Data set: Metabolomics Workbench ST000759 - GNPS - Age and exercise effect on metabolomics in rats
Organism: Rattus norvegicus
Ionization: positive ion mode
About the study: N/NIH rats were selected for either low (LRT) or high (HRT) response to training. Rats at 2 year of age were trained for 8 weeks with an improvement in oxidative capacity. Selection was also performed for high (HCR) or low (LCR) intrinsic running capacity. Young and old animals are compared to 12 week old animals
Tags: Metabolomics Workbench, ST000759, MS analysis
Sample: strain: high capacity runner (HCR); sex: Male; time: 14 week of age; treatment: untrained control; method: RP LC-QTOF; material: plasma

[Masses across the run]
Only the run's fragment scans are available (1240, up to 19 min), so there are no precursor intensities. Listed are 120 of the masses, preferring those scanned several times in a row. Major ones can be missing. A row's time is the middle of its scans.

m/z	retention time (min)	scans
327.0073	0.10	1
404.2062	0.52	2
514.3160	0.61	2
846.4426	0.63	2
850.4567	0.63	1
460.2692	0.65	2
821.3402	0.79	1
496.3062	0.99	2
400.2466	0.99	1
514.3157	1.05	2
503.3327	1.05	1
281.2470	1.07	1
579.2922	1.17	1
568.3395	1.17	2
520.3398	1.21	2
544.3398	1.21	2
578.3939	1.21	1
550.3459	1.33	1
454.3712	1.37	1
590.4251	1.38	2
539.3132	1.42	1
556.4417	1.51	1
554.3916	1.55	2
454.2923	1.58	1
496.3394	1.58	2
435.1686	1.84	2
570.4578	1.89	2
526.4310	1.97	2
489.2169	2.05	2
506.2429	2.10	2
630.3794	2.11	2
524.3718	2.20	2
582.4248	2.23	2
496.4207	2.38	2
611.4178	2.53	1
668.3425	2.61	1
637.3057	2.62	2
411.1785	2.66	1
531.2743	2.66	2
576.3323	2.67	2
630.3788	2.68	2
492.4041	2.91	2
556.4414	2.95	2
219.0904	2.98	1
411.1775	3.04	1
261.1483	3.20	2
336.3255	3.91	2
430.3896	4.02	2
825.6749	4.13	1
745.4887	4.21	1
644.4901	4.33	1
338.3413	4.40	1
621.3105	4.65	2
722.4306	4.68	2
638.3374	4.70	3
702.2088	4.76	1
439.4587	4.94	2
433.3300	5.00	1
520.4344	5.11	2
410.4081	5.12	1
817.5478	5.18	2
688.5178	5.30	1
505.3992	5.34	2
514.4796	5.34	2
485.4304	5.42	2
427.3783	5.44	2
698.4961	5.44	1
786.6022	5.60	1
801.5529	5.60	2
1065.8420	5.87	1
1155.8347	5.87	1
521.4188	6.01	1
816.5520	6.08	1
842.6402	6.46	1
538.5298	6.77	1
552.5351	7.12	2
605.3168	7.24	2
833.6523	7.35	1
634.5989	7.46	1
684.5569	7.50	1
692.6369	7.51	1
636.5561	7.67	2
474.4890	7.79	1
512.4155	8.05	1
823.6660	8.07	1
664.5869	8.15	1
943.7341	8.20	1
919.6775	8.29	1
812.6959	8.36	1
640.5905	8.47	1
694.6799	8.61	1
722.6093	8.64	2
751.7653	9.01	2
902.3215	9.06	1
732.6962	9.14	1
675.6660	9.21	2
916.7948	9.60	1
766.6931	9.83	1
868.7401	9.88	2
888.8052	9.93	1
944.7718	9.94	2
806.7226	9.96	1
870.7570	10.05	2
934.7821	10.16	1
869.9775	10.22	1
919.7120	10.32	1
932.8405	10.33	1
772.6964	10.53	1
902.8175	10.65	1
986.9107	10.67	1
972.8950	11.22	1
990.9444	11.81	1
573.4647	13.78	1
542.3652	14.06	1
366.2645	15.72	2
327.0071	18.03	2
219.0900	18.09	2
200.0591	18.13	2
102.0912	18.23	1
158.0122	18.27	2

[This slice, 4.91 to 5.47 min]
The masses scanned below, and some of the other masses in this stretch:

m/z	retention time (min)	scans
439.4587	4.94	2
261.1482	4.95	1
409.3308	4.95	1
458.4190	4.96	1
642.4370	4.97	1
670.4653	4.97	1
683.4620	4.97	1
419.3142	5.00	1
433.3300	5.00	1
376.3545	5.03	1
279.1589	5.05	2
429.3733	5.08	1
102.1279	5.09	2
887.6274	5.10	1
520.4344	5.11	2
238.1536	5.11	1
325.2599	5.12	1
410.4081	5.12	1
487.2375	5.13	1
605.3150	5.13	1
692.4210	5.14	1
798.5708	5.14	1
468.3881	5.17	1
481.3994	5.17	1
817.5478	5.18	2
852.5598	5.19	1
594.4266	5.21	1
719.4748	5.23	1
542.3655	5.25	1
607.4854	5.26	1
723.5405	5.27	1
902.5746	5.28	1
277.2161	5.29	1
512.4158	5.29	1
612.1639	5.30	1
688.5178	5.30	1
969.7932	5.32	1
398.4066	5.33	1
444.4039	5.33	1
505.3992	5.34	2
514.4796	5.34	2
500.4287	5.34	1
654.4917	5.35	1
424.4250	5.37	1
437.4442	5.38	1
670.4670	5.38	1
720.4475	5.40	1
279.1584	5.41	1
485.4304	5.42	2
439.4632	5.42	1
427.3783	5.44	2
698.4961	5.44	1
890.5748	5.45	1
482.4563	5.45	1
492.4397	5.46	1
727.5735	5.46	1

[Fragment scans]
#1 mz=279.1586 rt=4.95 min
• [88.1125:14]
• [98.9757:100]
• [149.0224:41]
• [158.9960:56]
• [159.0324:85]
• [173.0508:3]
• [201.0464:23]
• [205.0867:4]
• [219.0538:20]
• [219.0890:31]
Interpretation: Tentative composition C16H23O4+. May be an in-source fragment. Much of the strong signal is not assigned to this ion.

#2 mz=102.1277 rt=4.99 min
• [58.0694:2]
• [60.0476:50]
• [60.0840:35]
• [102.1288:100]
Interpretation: Tentative composition C6H16N+.

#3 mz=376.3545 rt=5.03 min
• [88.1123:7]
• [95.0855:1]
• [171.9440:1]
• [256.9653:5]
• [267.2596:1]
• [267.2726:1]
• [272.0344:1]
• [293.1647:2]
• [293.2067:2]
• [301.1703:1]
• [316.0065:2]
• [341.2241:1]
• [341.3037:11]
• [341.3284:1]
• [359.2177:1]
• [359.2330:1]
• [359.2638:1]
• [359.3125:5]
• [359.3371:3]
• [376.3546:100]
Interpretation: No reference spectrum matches. No formula scored well. Low-mass fragments fit 95.0855 C7H11+, 88.1123 C5H14N+.

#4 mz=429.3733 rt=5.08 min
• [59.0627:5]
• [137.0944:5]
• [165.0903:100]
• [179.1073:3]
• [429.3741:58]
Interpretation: Tentative composition C29H49O2+. This spectrum alone may not be enough to confirm it.
Peaks: 429.3741 precursor | 165.0903 C10H13O2+
Ranked candidates for C29H48O2 [M+H]+: Cc1c(C)c2c(c(C)c1O)C=CC(C)(CCCC(C)CCCC(C)CCCC(C)C)O2 (0.19) | not listed (0.81)

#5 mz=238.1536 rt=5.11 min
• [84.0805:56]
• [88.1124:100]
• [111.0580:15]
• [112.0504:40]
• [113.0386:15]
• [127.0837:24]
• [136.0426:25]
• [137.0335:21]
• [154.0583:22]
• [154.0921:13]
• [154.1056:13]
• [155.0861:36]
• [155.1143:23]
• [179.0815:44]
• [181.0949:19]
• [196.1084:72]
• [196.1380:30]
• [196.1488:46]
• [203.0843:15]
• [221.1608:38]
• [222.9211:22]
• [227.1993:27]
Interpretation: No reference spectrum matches. No formula scored well. Low-mass fragments fit 88.1124 C5H14N+, 84.0805 C5H10N+.

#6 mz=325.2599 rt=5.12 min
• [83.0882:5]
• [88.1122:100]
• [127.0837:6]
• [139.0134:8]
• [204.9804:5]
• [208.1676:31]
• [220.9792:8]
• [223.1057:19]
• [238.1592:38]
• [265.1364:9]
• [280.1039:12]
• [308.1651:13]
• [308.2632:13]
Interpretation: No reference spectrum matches. No formula scored well. Low-mass fragments fit 88.1122 C5H14N+.

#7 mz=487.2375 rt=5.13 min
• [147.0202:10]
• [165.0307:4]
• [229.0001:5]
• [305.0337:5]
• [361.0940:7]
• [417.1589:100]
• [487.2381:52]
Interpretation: Likely formula C24H40O6P2 ([M+H]+, ion C24H41O6P2+).
Peaks: 487.2381 precursor | 417.1589 C19H31O6P2+ loss of C5H10 | 361.0940 C15H23O6P2+ loss of C9H18 | 305.0337 C11H15O6P2+ loss of C13H26 | 147.0202 C5H8O3P+
Ranked candidates for C24H40O6P2 [M+H]+: CC(C)(C)COP1OCC2(CO1)COP(Oc1ccc(C(C)(C)C)cc1C(C)(C)C)OC2 (in silico) (0.20) | not listed (0.80)

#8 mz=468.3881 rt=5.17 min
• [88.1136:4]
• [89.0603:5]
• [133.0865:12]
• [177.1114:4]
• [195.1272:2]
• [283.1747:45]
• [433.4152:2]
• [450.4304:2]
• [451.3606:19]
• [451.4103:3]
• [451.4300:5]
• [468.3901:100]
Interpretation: Tentatively Hexaethylene glycol monododecyl ether, CCCCCCCCCCCCOCCOCCOCCOCCOCCOCCO or a related isomer (C24H50O7, [M+NH4]+). Likely class: Organooxygen compounds.
Peaks: 468.3901 precursor | 451.3606 C24H51O7+ loss of NH3 | 283.1747 C12H27O7+ loss of C12H27N
Ranked candidates for C24H50O7 [M+NH4]+: Hexaethylene glycol monododecyl ether, CCCCCCCCCCCCOCCOCCOCCOCCOCCOCCO (0.27) | CCCCCCCCCCC(C)OCCOCCOCCOCCOCCOCCO (in silico) (0.04) | CCCCCCCC(CCCC)OCCOCCOCCOCCOCCOCCO (0.03) | not listed (0.66)

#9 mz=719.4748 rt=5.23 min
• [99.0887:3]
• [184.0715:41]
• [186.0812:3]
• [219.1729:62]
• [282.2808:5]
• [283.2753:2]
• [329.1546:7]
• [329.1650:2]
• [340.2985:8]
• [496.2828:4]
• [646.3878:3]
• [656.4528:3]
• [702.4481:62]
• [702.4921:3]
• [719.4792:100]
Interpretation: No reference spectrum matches. Formula candidates: C42H63N4O6+ 0.27. Precursor loses NH3 to 702.4481.

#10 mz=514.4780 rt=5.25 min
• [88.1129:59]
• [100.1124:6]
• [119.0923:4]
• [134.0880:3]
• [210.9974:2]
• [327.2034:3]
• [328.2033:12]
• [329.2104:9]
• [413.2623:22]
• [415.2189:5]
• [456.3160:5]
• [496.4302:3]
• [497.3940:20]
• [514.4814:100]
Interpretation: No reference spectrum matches. No formula scored well. Low-mass fragments fit 100.1124 C6H14N+, 88.1129 C5H14N+.

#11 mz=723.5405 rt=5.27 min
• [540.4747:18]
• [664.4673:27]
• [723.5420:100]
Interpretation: A weak lead: SM 34:2;O2, C39H77N2O6P, [M+Na]+.
Peaks: 723.5420 precursor | 664.4673 C36H68NNaO6P+ loss of C3H9N

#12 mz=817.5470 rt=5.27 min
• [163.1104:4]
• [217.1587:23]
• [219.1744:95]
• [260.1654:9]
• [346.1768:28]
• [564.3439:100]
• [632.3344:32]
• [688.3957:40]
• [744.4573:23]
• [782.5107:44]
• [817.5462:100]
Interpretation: Likely formula C48H69N3O7 ([M+NH4]+, ion C48H73N4O7+). Likely class: Benzene and substituted derivatives.
Peaks: 817.5462 precursor | 782.5107 C48H68N3O6+ loss of H2O + NH3 | 744.4573 C44H62N3O7+ loss of C4H11N | 688.3957 C40H54N3O7+ loss of C8H19N | 632.3344 C36H46N3O7+ loss of C12H27N | 564.3439 C33H46N3O5+ | 346.1768 C18H24N3O4+ | 260.1654 C16H22NO2+ | 219.1744 C15H23O+ | 217.1587 C15H21O+
Ranked candidates for C48H69N3O7 [M+NH4]+: CC(C)(C)c1cc(Cn2c(=O)n(Cc3cc(C(C)(C)C)c(O)c(C(C)(C)C)c3)c(=O)n(C(O)c3cc(C(C)(C)C)c(O)c(C(C)(C)C)c3)c2=O)cc(C(C)(C)C)c1O (in silico) (0.12) | CC(C)(C)c1cc(Cn2c(=O)n(Cc3cc(C(C)(C)C)c(O)c(C(C)(C)C)c3)c(=O)n(Cc3cc(C(C)(C)C)c(O)c(C(C)(C)CO)c3)c2=O)cc(C(C)(C)C)c1O (in silico) (0.04) | not listed (0.84)

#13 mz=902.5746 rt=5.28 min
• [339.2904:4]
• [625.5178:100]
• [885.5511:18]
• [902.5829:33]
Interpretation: Lipid: PI 38:5 (C47H81O13P, [M+NH4]+).
Peaks: 902.5829 precursor | 885.5511 C47H82O13P+ loss of NH3 | 339.2904 C21H39O3+

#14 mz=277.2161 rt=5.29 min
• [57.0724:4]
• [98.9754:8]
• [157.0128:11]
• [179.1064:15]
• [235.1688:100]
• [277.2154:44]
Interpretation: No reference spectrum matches. Formula candidates: C18H29O2+ 0.75. Assuming C18H29O2+: fragment formulas: 235.1688 C15H23O2+, 179.1064 C11H15O2+. Precursor loses C3H6 to 235.1688.

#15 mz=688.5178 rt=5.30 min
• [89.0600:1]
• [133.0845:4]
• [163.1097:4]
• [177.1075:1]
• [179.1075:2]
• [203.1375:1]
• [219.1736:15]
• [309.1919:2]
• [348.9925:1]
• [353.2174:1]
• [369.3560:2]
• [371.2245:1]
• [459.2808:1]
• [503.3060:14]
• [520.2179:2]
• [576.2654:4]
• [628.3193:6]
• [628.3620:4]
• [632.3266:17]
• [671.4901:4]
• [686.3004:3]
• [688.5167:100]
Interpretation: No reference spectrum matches. No formula scored well. Precursor loses NH3 to 671.4901. Low-mass fragments fit 89.0600 C4H9O2+.

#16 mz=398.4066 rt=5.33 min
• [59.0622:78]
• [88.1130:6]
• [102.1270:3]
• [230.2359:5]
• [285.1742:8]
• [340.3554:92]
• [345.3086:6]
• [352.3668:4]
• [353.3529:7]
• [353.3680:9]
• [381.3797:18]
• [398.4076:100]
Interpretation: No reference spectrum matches. No formula scored well. Precursor loses NH3 to 381.3797. Low-mass fragments fit 88.1130 C5H14N+.

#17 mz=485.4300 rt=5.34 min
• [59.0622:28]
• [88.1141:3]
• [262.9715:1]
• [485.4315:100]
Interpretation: Tentative composition C28H57N2O4+. This ion alone may not settle the call.

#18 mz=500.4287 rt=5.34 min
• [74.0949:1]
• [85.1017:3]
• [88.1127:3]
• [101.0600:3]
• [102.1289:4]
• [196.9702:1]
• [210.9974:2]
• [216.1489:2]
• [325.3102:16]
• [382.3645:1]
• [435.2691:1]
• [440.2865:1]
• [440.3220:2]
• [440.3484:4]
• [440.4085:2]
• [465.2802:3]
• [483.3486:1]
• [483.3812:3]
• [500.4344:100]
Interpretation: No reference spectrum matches. Formula candidates: C29H58NO5+ 0.38. Precursor loses C2H4O2 to 440.4085. Low-mass fragments fit 102.1289 C6H16N+, 88.1127 C5H14N+, 85.1017 C6H13+.

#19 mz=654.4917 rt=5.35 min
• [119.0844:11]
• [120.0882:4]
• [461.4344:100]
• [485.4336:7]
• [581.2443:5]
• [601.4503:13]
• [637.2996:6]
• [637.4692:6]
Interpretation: Likely formula C37H64O8 ([M+NH4]+, ion C37H68NO8+).
Peaks: 637.4692 C37H65O8+ loss of NH3 | 601.4503 C37H61O6+ loss of 2 H2O + NH3 | 485.4336 C33H57O2+ loss of C4H11NO6 | 461.4344 C31H57O2+ loss of C6H11NO6 | 119.0844 C9H11+

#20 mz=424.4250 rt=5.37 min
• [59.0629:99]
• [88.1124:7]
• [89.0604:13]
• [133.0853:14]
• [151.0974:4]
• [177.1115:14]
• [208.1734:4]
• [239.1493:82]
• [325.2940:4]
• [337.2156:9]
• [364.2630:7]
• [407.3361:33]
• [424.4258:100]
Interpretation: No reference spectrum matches. No formula scored well. Low-mass fragments fit 89.0604 C4H9O2+, 88.1124 C5H14N+.

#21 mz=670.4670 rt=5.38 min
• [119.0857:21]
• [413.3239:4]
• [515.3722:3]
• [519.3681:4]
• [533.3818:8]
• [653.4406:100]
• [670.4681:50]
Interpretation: Likely formula C40H60O7 ([M+NH4]+, ion C40H64NO7+).
Peaks: 670.4681 precursor | 653.4406 C40H61O7+ loss of NH3 | 533.3818 C32H53O6+ loss of C8H11NO | 519.3681 C31H51O6+ loss of C9H13NO | 119.0857 C9H11+

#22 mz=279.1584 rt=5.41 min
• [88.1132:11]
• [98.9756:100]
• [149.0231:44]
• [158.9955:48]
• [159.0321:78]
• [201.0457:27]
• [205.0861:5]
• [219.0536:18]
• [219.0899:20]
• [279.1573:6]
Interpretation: Likely calcium adduct ion: CaC10H27N2O4+.

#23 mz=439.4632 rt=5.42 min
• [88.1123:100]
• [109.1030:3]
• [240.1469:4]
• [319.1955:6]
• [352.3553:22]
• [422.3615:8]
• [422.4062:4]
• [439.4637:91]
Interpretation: Ion formula C28H59N2O+; adduct and structure open. This scan alone may not settle the call.
Peaks: 439.4637 precursor | 352.3553 C23H46NO+ loss of C5H13N | 88.1123 C5H14N+

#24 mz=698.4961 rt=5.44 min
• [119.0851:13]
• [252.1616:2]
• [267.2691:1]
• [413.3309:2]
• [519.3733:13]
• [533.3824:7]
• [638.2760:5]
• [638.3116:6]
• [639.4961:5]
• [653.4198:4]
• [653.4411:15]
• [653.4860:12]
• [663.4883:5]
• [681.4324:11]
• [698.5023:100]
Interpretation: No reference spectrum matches. No formula scored well. Precursor loses C2H7N to 653.4411. Low-mass fragments fit 119.0851 C9H11+.

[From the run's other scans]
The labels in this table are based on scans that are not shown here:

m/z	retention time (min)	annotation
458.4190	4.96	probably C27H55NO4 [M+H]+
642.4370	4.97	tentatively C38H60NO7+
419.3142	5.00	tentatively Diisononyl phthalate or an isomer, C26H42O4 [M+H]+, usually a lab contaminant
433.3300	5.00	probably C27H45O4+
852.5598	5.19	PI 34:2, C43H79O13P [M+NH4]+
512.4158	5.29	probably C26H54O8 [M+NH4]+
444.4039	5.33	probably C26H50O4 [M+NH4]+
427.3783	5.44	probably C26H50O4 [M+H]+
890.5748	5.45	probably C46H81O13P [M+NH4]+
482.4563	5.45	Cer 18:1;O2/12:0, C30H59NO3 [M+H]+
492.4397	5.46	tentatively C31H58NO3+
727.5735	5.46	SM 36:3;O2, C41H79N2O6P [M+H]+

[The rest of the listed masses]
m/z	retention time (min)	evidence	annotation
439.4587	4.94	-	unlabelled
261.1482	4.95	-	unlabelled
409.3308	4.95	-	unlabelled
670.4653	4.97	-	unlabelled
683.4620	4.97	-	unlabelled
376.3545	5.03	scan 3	unlabelled
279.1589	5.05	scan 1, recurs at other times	tentatively C16H23O4+ (the spectrum may be mixed) (perhaps background, or a peak's tail)
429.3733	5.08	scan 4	tentatively C29H49O2+
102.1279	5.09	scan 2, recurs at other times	tentatively C6H16N+ (perhaps background, or a peak's tail)
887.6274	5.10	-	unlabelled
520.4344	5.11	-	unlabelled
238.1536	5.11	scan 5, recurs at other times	unlabelled (perhaps background, or a peak's tail)
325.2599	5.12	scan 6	unlabelled
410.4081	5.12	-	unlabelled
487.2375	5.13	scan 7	probably C24H40O6P2 [M+H]+
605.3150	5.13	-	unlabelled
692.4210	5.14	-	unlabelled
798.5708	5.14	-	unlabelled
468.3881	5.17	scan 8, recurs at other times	tentatively Hexaethylene glycol monododecyl ether or an isomer, C24H50O7 [M+NH4]+, usually a lab contaminant (perhaps background, or a peak's tail)
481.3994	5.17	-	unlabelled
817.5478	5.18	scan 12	probably C48H69N3O7 [M+NH4]+
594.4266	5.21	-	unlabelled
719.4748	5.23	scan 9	unlabelled
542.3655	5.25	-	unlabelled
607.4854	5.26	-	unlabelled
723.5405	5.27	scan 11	tentatively SM 34:2;O2, C39H77N2O6P [M+Na]+
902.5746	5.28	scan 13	PI 38:5, C47H81O13P [M+NH4]+
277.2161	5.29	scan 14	unlabelled
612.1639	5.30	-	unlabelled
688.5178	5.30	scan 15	unlabelled
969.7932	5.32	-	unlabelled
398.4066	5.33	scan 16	unlabelled
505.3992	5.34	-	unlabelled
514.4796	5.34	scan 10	unlabelled
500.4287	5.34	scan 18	unlabelled
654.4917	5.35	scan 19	probably C37H64O8 [M+NH4]+
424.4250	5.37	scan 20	unlabelled
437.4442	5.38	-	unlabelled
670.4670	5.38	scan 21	probably C40H60O7 [M+NH4]+
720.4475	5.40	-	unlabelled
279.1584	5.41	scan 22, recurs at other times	probably a calcium adduct ion (perhaps background, or a peak's tail)
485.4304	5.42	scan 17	tentatively C28H57N2O4+
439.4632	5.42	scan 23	probably C28H59N2O+
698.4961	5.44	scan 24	unlabelled